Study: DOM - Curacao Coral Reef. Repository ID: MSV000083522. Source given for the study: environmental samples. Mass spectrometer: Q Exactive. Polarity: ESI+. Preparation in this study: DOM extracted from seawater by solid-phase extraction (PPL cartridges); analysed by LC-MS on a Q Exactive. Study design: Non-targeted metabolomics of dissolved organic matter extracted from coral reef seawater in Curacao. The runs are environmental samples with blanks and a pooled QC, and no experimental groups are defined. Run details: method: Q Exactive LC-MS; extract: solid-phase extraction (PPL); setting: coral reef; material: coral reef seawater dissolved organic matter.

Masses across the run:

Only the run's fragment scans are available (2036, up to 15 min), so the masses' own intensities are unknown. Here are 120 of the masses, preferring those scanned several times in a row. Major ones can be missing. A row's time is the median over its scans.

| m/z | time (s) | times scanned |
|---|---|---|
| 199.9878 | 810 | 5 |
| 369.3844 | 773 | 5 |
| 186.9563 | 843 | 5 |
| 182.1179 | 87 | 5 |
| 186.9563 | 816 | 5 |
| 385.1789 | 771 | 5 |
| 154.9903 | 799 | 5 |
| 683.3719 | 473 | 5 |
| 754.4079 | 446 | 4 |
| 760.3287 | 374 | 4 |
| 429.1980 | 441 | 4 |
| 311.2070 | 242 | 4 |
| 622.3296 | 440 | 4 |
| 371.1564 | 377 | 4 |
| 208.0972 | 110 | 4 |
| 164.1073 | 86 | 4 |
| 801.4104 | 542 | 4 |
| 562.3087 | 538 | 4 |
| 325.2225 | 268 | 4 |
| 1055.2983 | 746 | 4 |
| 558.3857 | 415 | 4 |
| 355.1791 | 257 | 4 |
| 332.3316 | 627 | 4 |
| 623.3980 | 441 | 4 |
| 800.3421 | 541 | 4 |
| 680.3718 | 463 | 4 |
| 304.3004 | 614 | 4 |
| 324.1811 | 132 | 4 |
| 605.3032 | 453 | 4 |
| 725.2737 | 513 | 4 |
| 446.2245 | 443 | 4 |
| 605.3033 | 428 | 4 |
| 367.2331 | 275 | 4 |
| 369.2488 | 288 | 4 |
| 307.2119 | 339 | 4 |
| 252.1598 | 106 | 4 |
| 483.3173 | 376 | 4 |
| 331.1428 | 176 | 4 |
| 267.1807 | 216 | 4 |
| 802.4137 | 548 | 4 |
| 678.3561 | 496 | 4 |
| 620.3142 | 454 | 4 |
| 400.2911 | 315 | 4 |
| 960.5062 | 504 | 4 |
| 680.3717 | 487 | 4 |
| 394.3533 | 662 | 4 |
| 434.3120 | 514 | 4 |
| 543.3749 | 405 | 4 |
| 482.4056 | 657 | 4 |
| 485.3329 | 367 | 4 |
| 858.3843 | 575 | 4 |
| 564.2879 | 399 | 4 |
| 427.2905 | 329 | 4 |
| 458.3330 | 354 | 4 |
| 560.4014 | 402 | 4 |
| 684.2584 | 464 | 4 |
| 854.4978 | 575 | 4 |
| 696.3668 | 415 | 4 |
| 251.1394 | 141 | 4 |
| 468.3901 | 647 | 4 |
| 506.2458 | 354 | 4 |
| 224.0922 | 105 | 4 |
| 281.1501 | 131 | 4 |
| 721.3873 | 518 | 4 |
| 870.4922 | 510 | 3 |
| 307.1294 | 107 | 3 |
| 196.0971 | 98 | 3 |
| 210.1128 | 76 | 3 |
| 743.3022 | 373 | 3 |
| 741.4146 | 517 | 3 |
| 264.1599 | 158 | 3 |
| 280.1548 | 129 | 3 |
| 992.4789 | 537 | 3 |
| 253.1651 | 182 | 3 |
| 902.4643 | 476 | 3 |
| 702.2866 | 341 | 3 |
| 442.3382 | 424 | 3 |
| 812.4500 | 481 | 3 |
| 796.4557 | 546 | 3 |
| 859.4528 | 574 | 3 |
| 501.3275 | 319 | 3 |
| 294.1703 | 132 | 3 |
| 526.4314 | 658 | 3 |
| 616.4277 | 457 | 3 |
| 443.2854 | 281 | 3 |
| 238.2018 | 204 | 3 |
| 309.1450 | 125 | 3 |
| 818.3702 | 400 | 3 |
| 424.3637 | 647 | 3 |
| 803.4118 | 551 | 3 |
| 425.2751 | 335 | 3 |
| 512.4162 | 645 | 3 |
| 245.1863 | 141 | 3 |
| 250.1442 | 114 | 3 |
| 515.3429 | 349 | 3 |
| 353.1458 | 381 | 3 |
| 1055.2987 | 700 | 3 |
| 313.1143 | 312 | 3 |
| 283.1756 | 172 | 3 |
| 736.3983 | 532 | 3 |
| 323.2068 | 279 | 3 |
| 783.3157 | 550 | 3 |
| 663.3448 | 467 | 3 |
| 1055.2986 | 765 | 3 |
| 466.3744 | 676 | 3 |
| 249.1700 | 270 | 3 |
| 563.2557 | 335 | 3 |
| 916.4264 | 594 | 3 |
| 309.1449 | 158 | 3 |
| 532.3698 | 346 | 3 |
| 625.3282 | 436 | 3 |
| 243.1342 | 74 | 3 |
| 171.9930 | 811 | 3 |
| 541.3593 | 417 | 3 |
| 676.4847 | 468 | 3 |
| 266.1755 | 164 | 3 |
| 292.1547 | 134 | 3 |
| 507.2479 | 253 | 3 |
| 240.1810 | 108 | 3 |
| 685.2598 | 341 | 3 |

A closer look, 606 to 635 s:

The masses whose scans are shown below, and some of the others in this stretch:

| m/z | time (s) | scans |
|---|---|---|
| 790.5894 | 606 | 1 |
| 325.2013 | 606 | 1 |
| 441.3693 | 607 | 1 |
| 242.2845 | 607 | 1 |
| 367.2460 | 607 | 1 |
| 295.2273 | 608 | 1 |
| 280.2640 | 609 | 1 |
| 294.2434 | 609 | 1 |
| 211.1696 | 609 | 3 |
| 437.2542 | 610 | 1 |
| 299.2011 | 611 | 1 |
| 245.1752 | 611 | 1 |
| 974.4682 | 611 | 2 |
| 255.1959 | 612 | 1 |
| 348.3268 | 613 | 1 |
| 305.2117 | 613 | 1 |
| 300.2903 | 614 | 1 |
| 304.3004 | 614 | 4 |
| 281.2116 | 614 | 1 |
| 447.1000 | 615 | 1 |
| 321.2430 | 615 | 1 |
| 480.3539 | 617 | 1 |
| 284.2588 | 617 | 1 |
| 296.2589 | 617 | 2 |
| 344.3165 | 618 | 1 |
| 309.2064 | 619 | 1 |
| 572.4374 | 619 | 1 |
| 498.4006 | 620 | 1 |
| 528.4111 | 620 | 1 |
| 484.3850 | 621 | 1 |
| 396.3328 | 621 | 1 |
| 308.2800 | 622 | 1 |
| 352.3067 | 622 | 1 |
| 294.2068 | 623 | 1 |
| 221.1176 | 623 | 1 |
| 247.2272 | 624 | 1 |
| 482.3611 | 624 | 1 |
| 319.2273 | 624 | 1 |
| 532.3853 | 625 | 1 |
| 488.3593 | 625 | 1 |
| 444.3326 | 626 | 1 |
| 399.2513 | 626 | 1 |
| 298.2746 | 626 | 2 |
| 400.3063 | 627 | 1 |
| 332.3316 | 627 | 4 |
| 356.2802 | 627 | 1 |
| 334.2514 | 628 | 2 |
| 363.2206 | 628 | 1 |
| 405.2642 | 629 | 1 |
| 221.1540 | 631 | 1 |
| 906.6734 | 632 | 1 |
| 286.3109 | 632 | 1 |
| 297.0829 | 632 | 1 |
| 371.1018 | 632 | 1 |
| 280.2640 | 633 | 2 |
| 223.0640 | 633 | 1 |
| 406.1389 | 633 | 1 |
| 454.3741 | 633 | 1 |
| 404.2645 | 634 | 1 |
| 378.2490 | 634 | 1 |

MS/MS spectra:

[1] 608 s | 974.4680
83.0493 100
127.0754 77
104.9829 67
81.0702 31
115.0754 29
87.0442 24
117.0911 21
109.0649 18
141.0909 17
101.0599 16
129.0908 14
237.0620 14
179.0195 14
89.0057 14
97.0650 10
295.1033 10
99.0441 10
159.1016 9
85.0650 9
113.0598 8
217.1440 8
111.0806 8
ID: Low-mass fragments fit 159.1016 C8H15O3+, 141.0909 C8H13O2+, 129.0908 C7H13O2+, 127.0754 C7H11O2+, 117.0911 C6H13O2+, 115.0754 C6H11O2+, 113.0598 C6H9O2+, 111.0806 C7H11O+, 109.0649 C7H9O+, 101.0599 C5H9O2+, 99.0441 C5H7O2+, 97.0650 C6H9O+, 87.0442 C4H7O2+, 85.0650 C5H9O+, 83.0493 C5H7O+, 81.0702 C6H9+. Formula: undetermined. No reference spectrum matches.

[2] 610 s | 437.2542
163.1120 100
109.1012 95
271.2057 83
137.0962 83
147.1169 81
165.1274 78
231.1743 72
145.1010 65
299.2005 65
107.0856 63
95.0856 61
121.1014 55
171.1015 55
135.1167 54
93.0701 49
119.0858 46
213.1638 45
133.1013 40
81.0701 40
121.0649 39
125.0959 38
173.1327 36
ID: Likely formula C24H36O7 ([M+H]+, ion C24H37O7+).
Fragment ions: 299.2005: C20H27O2+; 271.2057: C19H27O+; 231.1743: C16H23O+; 213.1638: C16H21+; 173.1327: C13H17+; 171.1015: C9H15O3+; 165.1274: C11H17O+; 163.1120: C11H15O+; 147.1169: C11H15+; 145.1010: C11H13+; 137.0962: C9H13O+; 135.1167: C10H15+; 133.1013: C10H13+; 125.0959: C8H13O+; 121.1014: C9H13+; 121.0649: C8H9O+; 119.0858: C9H11+; 109.1012: C8H13+; 107.0856: C8H11+; 95.0856: C7H11+; 93.0701: C7H9+; 81.0701: C6H9+

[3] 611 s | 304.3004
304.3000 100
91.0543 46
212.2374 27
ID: Benzododecinium, CCCCCCCCCCCC[N+](C)(C)Cc1ccccc1 or a close isomer (C21H38N, [M]+). Likely class: Benzene and substituted derivatives.
Fragment ions: 304.3000: C21H38N+ precursor; 212.2374: C14H30N+ (loss of C7H8); 91.0543: C7H7+

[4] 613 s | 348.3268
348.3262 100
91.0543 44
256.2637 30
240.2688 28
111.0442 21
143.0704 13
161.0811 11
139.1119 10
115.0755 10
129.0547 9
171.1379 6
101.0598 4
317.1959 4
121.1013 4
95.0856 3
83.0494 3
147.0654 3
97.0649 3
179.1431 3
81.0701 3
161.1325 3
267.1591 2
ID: Likely formula C23H42NO ([M]+, ion C23H42NO+). Likely class: Benzene and substituted derivatives.
Fragment ions: 348.3262: C23H42NO+ precursor; 256.2637: C16H34NO+ (loss of C7H8); 240.2688: C16H34N+; 179.1431: C12H19O+; 161.1325: C12H17+; 139.1119: C9H15O+; 121.1013: C9H13+; 97.0649: C6H9O+; 95.0856: C7H11+; 91.0543: C7H7+; 83.0494: C5H7O+; 81.0701: C6H9+

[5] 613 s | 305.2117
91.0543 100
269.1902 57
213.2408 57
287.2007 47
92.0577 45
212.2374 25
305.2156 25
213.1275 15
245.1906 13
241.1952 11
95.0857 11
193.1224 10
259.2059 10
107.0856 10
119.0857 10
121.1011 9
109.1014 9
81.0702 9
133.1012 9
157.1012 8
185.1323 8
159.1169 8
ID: Likely formula C19H28O3 ([M+H]+, ion C19H29O3+). A better scan would help confirm this.
Fragment ions: 287.2007: C19H27O2+ (loss of H2O); 269.1902: C19H25O+ (loss of 2 H2O); 259.2059: C18H27O+ (loss of CH2O2); 245.1906: C17H25O+ (loss of C2H4O2); 241.1952: C18H25+ (loss of CH2O2 + H2O); 193.1224: C12H17O2+; 185.1323: C14H17+; 159.1169: C12H15+; 157.1012: C12H13+; 133.1012: C10H13+; 121.1011: C9H13+; 119.0857: C9H11+; 109.1014: C8H13+; 107.0856: C8H11+; 95.0857: C7H11+; 91.0543: C7H7+; 81.0702: C6H9+

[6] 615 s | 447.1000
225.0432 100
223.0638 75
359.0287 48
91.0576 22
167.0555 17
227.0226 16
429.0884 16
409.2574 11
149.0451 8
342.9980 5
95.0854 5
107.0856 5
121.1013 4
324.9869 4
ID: Reads as siloxane background ion.

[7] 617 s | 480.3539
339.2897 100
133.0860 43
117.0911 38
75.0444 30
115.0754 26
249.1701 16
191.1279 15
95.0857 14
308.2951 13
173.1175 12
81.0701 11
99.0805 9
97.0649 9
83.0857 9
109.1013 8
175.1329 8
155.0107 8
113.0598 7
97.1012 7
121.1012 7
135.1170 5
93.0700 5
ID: Likely formula C24H46O8 ([M+NH4]+, ion C24H50NO8+).
Fragment ions: 339.2897: C21H39O3+; 249.1701: C12H25O5+; 191.1279: C9H19O4+; 175.1329: C9H19O3+; 173.1175: C9H17O3+; 135.1170: C10H15+; 133.0860: C6H13O3+; 121.1012: C9H13+; 117.0911: C6H13O2+; 115.0754: C6H11O2+; 113.0598: C6H9O2+; 109.1013: C8H13+; 99.0805: C6H11O+; 97.1012: C7H13+; 97.0649: C6H9O+; 95.0857: C7H11+; 93.0700: C7H9+; 83.0857: C6H11+; 81.0701: C6H9+; 75.0444: C3H7O2+

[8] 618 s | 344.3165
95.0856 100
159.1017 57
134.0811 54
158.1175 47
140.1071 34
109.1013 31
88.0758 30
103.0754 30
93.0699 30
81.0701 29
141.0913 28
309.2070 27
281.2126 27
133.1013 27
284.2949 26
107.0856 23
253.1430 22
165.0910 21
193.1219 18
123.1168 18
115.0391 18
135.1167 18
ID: Tentative composition C20H42NO3+.
Fragment ions: 284.2949: C18H38NO+ (loss of C2H4O2); 159.1017: C8H15O3+; 158.1175: C8H16NO2+; 141.0913: C8H13O2+; 135.1167: C10H15+; 133.1013: C10H13+; 123.1168: C9H15+; 115.0391: C5H7O3+; 109.1013: C8H13+; 107.0856: C8H11+; 103.0754: C5H11O2+; 95.0856: C7H11+; 93.0699: C7H9+; 81.0701: C6H9+

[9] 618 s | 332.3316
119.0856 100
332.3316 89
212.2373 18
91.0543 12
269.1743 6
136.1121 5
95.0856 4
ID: Tentatively dodecyl-[(4-ethylphenyl)methyl]-dimethylazanium, CCCCCCCCCCCC[N+](C)(C)Cc1ccc(CC)cc1 or a related isomer (C23H42N, [M]+). Likely class: Benzene and substituted derivatives.
Fragment ions: 332.3316: C23H42N+ precursor; 212.2373: C14H30N+; 136.1121: C9H14N+; 119.0856: C9H11+; 95.0856: C7H11+; 91.0543: C7H7+

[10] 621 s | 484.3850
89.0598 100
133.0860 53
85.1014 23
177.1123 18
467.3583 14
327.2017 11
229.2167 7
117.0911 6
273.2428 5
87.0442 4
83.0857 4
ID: Tentatively CCCCCCCCCCOCCOCCOCCOCCOCCOCCOCCO or a related isomer (C24H50O8, [M+NH4]+). Likely class: Organooxygen compounds.
Fragment ions: 467.3583: C24H51O8+ (loss of NH3); 327.2017: C14H31O8+; 229.2167: C14H29O2+; 177.1123: C8H17O4+; 133.0860: C6H13O3+; 117.0911: C6H13O2+; 89.0598: C4H9O2+; 87.0442: C4H7O2+; 85.1014: C6H13+; 83.0857: C6H11+

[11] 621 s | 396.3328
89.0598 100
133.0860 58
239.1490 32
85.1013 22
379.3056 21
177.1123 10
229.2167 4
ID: Tentatively 2-[2-[2-[2-(2-decoxyethoxy)ethoxy]ethoxy]ethoxy]ethanol, CCCCCCCCCCOCCOCCOCCOCCOCCO or a related isomer (C20H42O6, [M+NH4]+). Likely class: Organooxygen compounds.
Fragment ions: 379.3056: C20H43O6+ (loss of NH3); 239.1490: C10H23O6+; 177.1123: C8H17O4+; 133.0860: C6H13O3+; 89.0598: C4H9O2+; 85.1013: C6H13+

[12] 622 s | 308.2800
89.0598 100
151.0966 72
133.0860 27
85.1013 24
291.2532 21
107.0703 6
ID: Tentatively 2-[2-(2-decoxyethoxy)ethoxy]ethanol, CCCCCCCCCCOCCOCCOCCO or a related isomer (C16H34O4, [M+NH4]+). Likely class: Organooxygen compounds.
Fragment ions: 291.2532: C16H35O4+ (loss of NH3); 151.0966: C6H15O4+; 107.0703: C4H11O3+; 85.1013: C6H13+

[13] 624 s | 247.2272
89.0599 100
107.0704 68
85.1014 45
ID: Tentatively 2-(2-decoxyethoxy)ethanol, CCCCCCCCCCOCCOCCO or a related isomer (C14H30O3, [M+H]+). Likely class: Organooxygen compounds.
Fragment ions: 107.0704: C4H11O3+; 85.1014: C6H13+

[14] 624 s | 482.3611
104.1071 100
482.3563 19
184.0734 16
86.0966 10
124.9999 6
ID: Likely the lipid LPC O-16:0 (C24H52NO6P, [M+H]+).
Fragment ions: 482.3563: C24H53NO6P+ precursor; 184.0734: C5H15NO4P+; 124.9999: C2H6O4P+; 104.1071: C5H14NO+; 86.0966: C5H12N+

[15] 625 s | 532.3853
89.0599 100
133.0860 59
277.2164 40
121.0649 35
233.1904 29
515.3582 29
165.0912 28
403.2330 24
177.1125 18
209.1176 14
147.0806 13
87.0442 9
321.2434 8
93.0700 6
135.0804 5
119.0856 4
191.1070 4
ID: Likely CC(C)(C)CC(C)(C)c1ccc(OCCOCCOCCOCCOCCOCCOCCO)cc1 (C28H50O8, [M+NH4]+). Likely class: Benzene and substituted derivatives.
Fragment ions: 515.3582: C28H51O8+ (loss of NH3); 403.2330: C20H35O8+ (piece *c1ccc(OCCOCCOCCOCCOCCOCCOCCO)cc1); 277.2164: C18H29O2+ (piece *CCOCCOc1ccc(C(C)(C)CC(C)(C)C)cc1); 233.1904: C16H25O+ (piece *CCOc1ccc(C(C)(C)CC(C)(C)C)cc1); 209.1176: C12H17O3+; 191.1070: C12H15O2+; 165.0912: C10H13O2+; 147.0806: C10H11O+; 135.0804: C9H11O+; 121.0649: C8H9O+; 119.0856: C9H11+; 93.0700: C7H9+; 87.0442: C4H7O2+
Possible structures for C28H50O8 [M+NH4]+ (probability): CC(C)(C)CC(C)(C)c1ccc(OCCOCCOCCOCCOCCOCCOCCO)cc1 74%; none of these 26%

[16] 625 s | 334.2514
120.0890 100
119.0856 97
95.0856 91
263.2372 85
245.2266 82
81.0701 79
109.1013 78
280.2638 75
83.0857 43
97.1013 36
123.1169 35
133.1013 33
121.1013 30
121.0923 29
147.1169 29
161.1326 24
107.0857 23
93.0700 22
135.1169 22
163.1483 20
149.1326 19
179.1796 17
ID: Low-mass fragments fit 163.1483 C12H19+, 161.1326 C12H17+, 149.1326 C11H17+, 147.1169 C11H15+, 135.1169 C10H15+, 133.1013 C10H13+, 123.1169 C9H15+, 121.1013 C9H13+, 119.0856 C9H11+, 109.1013 C8H13+, 107.0857 C8H11+, 97.1013 C7H13+, 95.0856 C7H11+, 93.0700 C7H9+, 83.0857 C6H11+, 81.0701 C6H9+. Formula: undetermined. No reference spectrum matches.

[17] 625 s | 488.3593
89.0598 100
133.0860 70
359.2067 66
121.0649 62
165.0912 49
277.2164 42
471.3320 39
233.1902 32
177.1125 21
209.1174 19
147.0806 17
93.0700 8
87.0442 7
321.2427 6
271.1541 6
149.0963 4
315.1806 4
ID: Likely CC(C)(C)CC(C)(C)c1ccc(OCCOCCOCCOCCOCCOCCO)cc1 (C26H46O7, [M+NH4]+). Likely class: Benzene and substituted derivatives.
Fragment ions: 471.3320: C26H47O7+ (loss of NH3); 359.2067: C18H31O7+ (piece *c1ccc(OCCOCCOCCOCCOCCOCCO)cc1); 315.1806: C16H27O6+; 271.1541: C14H23O5+; 233.1902: C16H25O+ (piece *CCOc1ccc(C(C)(C)CC(C)(C)C)cc1); 209.1174: C12H17O3+; 165.0912: C10H13O2+; 149.0963: C10H13O+; 147.0806: C10H11O+; 121.0649: C8H9O+; 93.0700: C7H9+; 87.0442: C4H7O2+
Possible structures for C26H46O7 [M+NH4]+ (probability): CC(C)(C)CC(C)(C)c1ccc(OCCOCCOCCOCCOCCOCCO)cc1 78%; none of these 22%

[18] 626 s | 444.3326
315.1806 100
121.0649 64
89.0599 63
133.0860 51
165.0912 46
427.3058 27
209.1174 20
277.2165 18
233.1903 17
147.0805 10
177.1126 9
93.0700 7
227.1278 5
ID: Likely CC(C)(C)CC(C)(C)c1ccc(OCCOCCOCCOCCOCCO)cc1 (C24H42O6, [M+NH4]+). Likely class: Benzene and substituted derivatives.
Fragment ions: 427.3058: C24H43O6+ (loss of NH3); 315.1806: C16H27O6+ (piece *c1ccc(OCCOCCOCCOCCOCCO)cc1); 233.1903: C16H25O+ (piece *CCOc1ccc(C(C)(C)CC(C)(C)C)cc1); 227.1278: C12H19O4+; 209.1174: C12H17O3+; 165.0912: C10H13O2+; 147.0805: C10H11O+; 121.0649: C8H9O+; 93.0700: C7H9+
Possible structures for C24H42O6 [M+NH4]+ (probability): CC(C)(C)CC(C)(C)c1ccc(OCCOCCOCCOCCOCCO)cc1 76%; none of these 24%

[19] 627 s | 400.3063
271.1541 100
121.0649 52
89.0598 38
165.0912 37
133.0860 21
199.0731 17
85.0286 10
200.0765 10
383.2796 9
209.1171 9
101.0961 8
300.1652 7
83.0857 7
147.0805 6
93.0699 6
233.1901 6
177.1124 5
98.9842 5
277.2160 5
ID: Tentatively Triton X-45(n=4), CC(C)(C)CC(C)(C)c1ccc(OCCOCCOCCOCCO)cc1 or a related isomer (C22H38O5, [M+NH4]+).
Fragment ions: 383.2796: C22H39O5+ (loss of NH3); 271.1541: C14H23O5+; 209.1171: C12H17O3+; 165.0912: C10H13O2+; 147.0805: C10H11O+; 121.0649: C8H9O+; 101.0961: C6H13O+; 93.0699: C7H9+; 85.0286: C4H5O2+; 83.0857: C6H11+
Possible structures for C22H38O5 [M+NH4]+ (probability): Triton X-45(n=4), CC(C)(C)CC(C)(C)c1ccc(OCCOCCOCCOCCO)cc1 35%; none of these 65%

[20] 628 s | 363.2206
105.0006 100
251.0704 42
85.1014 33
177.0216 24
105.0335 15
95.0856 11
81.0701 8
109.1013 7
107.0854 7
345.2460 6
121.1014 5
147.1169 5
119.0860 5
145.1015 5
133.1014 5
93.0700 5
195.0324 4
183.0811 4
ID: Low-mass fragments fit 147.1169 C11H15+, 145.1015 C11H13+, 121.1014 C9H13+, 119.0860 C9H11+, 109.1013 C8H13+, 107.0854 C8H11+, 95.0856 C7H11+, 85.1014 C6H13+, 81.0701 C6H9+. Formula: undetermined. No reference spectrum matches.

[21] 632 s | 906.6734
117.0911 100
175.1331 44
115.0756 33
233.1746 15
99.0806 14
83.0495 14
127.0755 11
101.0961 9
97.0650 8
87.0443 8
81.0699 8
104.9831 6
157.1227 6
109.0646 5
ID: Likely CC(O)COC(C)COC(C)COC(C)COC(C)COC(C)COC(C)COC(C)COC(C)COC(C)COC(C)COC(C)COC(C)COC(C)COC(C)CO (C45H92O16, [M+NH4]+). Likely class: Organooxygen compounds.
Fragment ions: 233.1746: C12H25O4+; 175.1331: C9H19O3+; 157.1227: C9H17O2+; 127.0755: C7H11O2+; 117.0911: C6H13O2+; 115.0756: C6H11O2+; 109.0646: C7H9O+; 101.0961: C6H13O+; 99.0806: C6H11O+; 97.0650: C6H9O+; 87.0443: C4H7O2+; 83.0495: C5H7O+; 81.0699: C6H9+
Possible structures for C45H92O16 [M+NH4]+ (probability): CC(O)COC(C)COC(C)COC(C)COC(C)COC(C)COC(C)COC(C)COC(C)COC(C)COC(C)COC(C)COC(C)COC(C)COC(C)CO 75%; none of these 25%

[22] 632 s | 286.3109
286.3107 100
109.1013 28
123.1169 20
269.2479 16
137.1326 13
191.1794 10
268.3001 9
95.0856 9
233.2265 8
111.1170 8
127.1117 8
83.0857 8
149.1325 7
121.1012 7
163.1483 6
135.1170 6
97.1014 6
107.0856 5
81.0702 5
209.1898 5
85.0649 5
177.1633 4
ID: Tentative composition C18H40NO+.
Fragment ions: 286.3107: C18H40NO+ precursor; 268.3001: C18H38N+ (loss of H2O); 137.1326: C10H17+; 127.1117: C8H15O+; 123.1169: C9H15+; 111.1170: C8H15+; 109.1013: C8H13+; 97.1014: C7H13+; 95.0856: C7H11+; 85.0649: C5H9O+; 83.0857: C6H11+; 81.0702: C6H9+

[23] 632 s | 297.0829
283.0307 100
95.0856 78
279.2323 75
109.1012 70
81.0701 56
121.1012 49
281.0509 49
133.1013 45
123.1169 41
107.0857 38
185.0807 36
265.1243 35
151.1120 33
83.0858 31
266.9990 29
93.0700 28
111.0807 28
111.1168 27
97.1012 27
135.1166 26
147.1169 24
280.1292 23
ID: Low-mass fragments fit 133.1013 C10H13+, 111.0807 C7H11O+, 107.0857 C8H11+, 95.0856 C7H11+, 93.0700 C7H9+, 83.0858 C6H11+, 81.0701 C6H9+. Formula: undetermined. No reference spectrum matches.

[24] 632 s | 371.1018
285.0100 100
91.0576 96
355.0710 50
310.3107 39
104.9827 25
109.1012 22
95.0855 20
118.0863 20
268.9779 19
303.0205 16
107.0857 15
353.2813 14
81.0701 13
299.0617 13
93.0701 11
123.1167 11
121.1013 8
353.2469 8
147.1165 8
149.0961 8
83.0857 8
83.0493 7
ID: Low-mass fragments fit 149.0961 C10H13O+, 147.1165 C11H15+, 123.1167 C9H15+, 121.1013 C9H13+, 118.0863 C5H12NO2+, 109.1012 C8H13+, 107.0857 C8H11+, 95.0855 C7H11+, 93.0701 C7H9+, 83.0857 C6H11+, 83.0493 C5H7O+, 81.0701 C6H9+. Formula: undetermined. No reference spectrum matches.

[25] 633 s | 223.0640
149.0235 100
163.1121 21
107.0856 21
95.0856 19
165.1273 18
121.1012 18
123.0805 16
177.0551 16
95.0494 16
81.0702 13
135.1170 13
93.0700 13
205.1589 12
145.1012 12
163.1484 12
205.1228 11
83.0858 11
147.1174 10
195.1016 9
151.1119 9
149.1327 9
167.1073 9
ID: Low-mass fragments fit 107.0856 C8H11+, 95.0856 C7H11+, 95.0494 C6H7O+, 93.0700 C7H9+, 83.0858 C6H11+, 81.0702 C6H9+. Formula: undetermined. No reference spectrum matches.

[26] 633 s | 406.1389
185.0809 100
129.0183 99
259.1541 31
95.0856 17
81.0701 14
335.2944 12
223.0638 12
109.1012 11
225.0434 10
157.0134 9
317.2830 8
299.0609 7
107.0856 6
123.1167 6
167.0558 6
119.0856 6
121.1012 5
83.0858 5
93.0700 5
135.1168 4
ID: Low-mass fragments fit 157.0134 C6H5O5+, 129.0183 C5H5O4+, 123.1167 C9H15+, 121.1012 C9H13+, 119.0856 C9H11+, 109.1012 C8H13+, 107.0856 C8H11+, 95.0856 C7H11+, 93.0700 C7H9+, 83.0858 C6H11+, 81.0701 C6H9+. Formula: undetermined. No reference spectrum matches.

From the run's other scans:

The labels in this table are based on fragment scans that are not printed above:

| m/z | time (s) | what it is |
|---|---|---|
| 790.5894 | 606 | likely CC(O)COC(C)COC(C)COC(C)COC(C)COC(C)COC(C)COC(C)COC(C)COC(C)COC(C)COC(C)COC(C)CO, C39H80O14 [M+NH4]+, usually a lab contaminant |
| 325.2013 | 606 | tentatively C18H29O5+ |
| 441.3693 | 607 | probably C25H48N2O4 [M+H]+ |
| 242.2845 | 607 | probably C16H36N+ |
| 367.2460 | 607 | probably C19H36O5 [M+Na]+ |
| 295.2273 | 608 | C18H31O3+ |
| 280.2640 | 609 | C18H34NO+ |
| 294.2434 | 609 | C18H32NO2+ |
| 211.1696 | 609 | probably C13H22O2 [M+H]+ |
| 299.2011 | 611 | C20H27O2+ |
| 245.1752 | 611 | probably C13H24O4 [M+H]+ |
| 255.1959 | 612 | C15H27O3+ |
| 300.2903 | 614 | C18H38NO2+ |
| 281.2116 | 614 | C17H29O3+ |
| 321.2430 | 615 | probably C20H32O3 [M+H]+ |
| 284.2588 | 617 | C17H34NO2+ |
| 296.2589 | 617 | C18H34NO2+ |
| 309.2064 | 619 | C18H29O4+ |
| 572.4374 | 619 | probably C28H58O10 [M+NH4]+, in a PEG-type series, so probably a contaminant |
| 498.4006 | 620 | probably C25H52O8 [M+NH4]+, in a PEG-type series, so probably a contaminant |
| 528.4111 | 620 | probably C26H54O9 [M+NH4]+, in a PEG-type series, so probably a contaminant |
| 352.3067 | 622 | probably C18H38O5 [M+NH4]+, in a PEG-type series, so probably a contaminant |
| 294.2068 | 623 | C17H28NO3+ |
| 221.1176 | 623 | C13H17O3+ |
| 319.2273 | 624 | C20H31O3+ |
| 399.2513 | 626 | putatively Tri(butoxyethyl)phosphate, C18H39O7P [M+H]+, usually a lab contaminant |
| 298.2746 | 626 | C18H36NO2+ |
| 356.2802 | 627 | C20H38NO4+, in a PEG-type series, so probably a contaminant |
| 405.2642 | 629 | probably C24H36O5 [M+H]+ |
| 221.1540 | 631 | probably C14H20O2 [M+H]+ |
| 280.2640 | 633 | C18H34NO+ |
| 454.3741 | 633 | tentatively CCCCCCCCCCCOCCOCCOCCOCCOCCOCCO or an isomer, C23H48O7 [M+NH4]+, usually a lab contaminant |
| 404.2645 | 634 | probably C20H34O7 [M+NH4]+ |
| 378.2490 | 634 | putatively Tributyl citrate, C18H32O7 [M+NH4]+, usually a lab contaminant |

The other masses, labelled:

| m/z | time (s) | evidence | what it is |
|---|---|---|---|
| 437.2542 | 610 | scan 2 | probably C24H36O7 [M+H]+ |
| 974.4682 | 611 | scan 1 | unknown |
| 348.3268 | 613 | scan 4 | probably C23H42NO [M]+ |
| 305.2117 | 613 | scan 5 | probably C19H28O3 [M+H]+ |
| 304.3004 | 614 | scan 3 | Benzododecinium or an isomer, C21H38N [M]+, usually a lab contaminant |
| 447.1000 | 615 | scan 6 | probably a siloxane background ion |
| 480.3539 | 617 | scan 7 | probably C24H46O8 [M+NH4]+ |
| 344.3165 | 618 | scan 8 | tentatively C20H42NO3+ |
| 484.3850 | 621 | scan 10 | tentatively CCCCCCCCCCOCCOCCOCCOCCOCCOCCOCCO or an isomer, C24H50O8 [M+NH4]+, usually a lab contaminant |
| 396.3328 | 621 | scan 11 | tentatively 2-[2-[2-[2-(2-decoxyethoxy)ethoxy]ethoxy]ethoxy]ethanol or an isomer, C20H42O6 [M+NH4]+, usually a lab contaminant |
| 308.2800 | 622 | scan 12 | tentatively 2-[2-(2-decoxyethoxy)ethoxy]ethanol or an isomer, C16H34O4 [M+NH4]+, usually a lab contaminant |
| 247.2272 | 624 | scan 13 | tentatively 2-(2-decoxyethoxy)ethanol or an isomer, C14H30O3 [M+H]+, usually a lab contaminant |
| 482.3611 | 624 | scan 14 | likely LPC O-16:0, C24H52NO6P [M+H]+ |
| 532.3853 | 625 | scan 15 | likely CC(C)(C)CC(C)(C)c1ccc(OCCOCCOCCOCCOCCOCCOCCO)cc1, C28H50O8 [M+NH4]+, usually a lab contaminant |
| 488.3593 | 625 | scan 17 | likely CC(C)(C)CC(C)(C)c1ccc(OCCOCCOCCOCCOCCOCCO)cc1, C26H46O7 [M+NH4]+, usually a lab contaminant |
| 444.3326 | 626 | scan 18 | likely CC(C)(C)CC(C)(C)c1ccc(OCCOCCOCCOCCOCCO)cc1, C24H42O6 [M+NH4]+, usually a lab contaminant |
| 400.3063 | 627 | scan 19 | tentatively Triton X-45(n=4) or an isomer, C22H38O5 [M+NH4]+, usually a lab contaminant |
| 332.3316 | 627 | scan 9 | tentatively dodecyl-[(4-ethylphenyl)methyl]-dimethylazanium or an isomer, C23H42N [M]+, usually a lab contaminant |
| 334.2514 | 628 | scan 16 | unknown |
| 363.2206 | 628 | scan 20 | unknown |
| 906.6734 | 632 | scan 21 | likely CC(O)COC(C)COC(C)COC(C)COC(C)COC(C)COC(C)COC(C)COC(C)COC(C)COC(C)COC(C)COC(C)COC(C)COC(C)CO, C45H92O16 [M+NH4]+, usually a lab contaminant |
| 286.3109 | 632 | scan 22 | tentatively C18H40NO+ |
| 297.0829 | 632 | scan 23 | unknown |
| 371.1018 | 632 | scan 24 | unknown |
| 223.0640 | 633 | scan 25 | unknown |
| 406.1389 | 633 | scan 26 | unknown |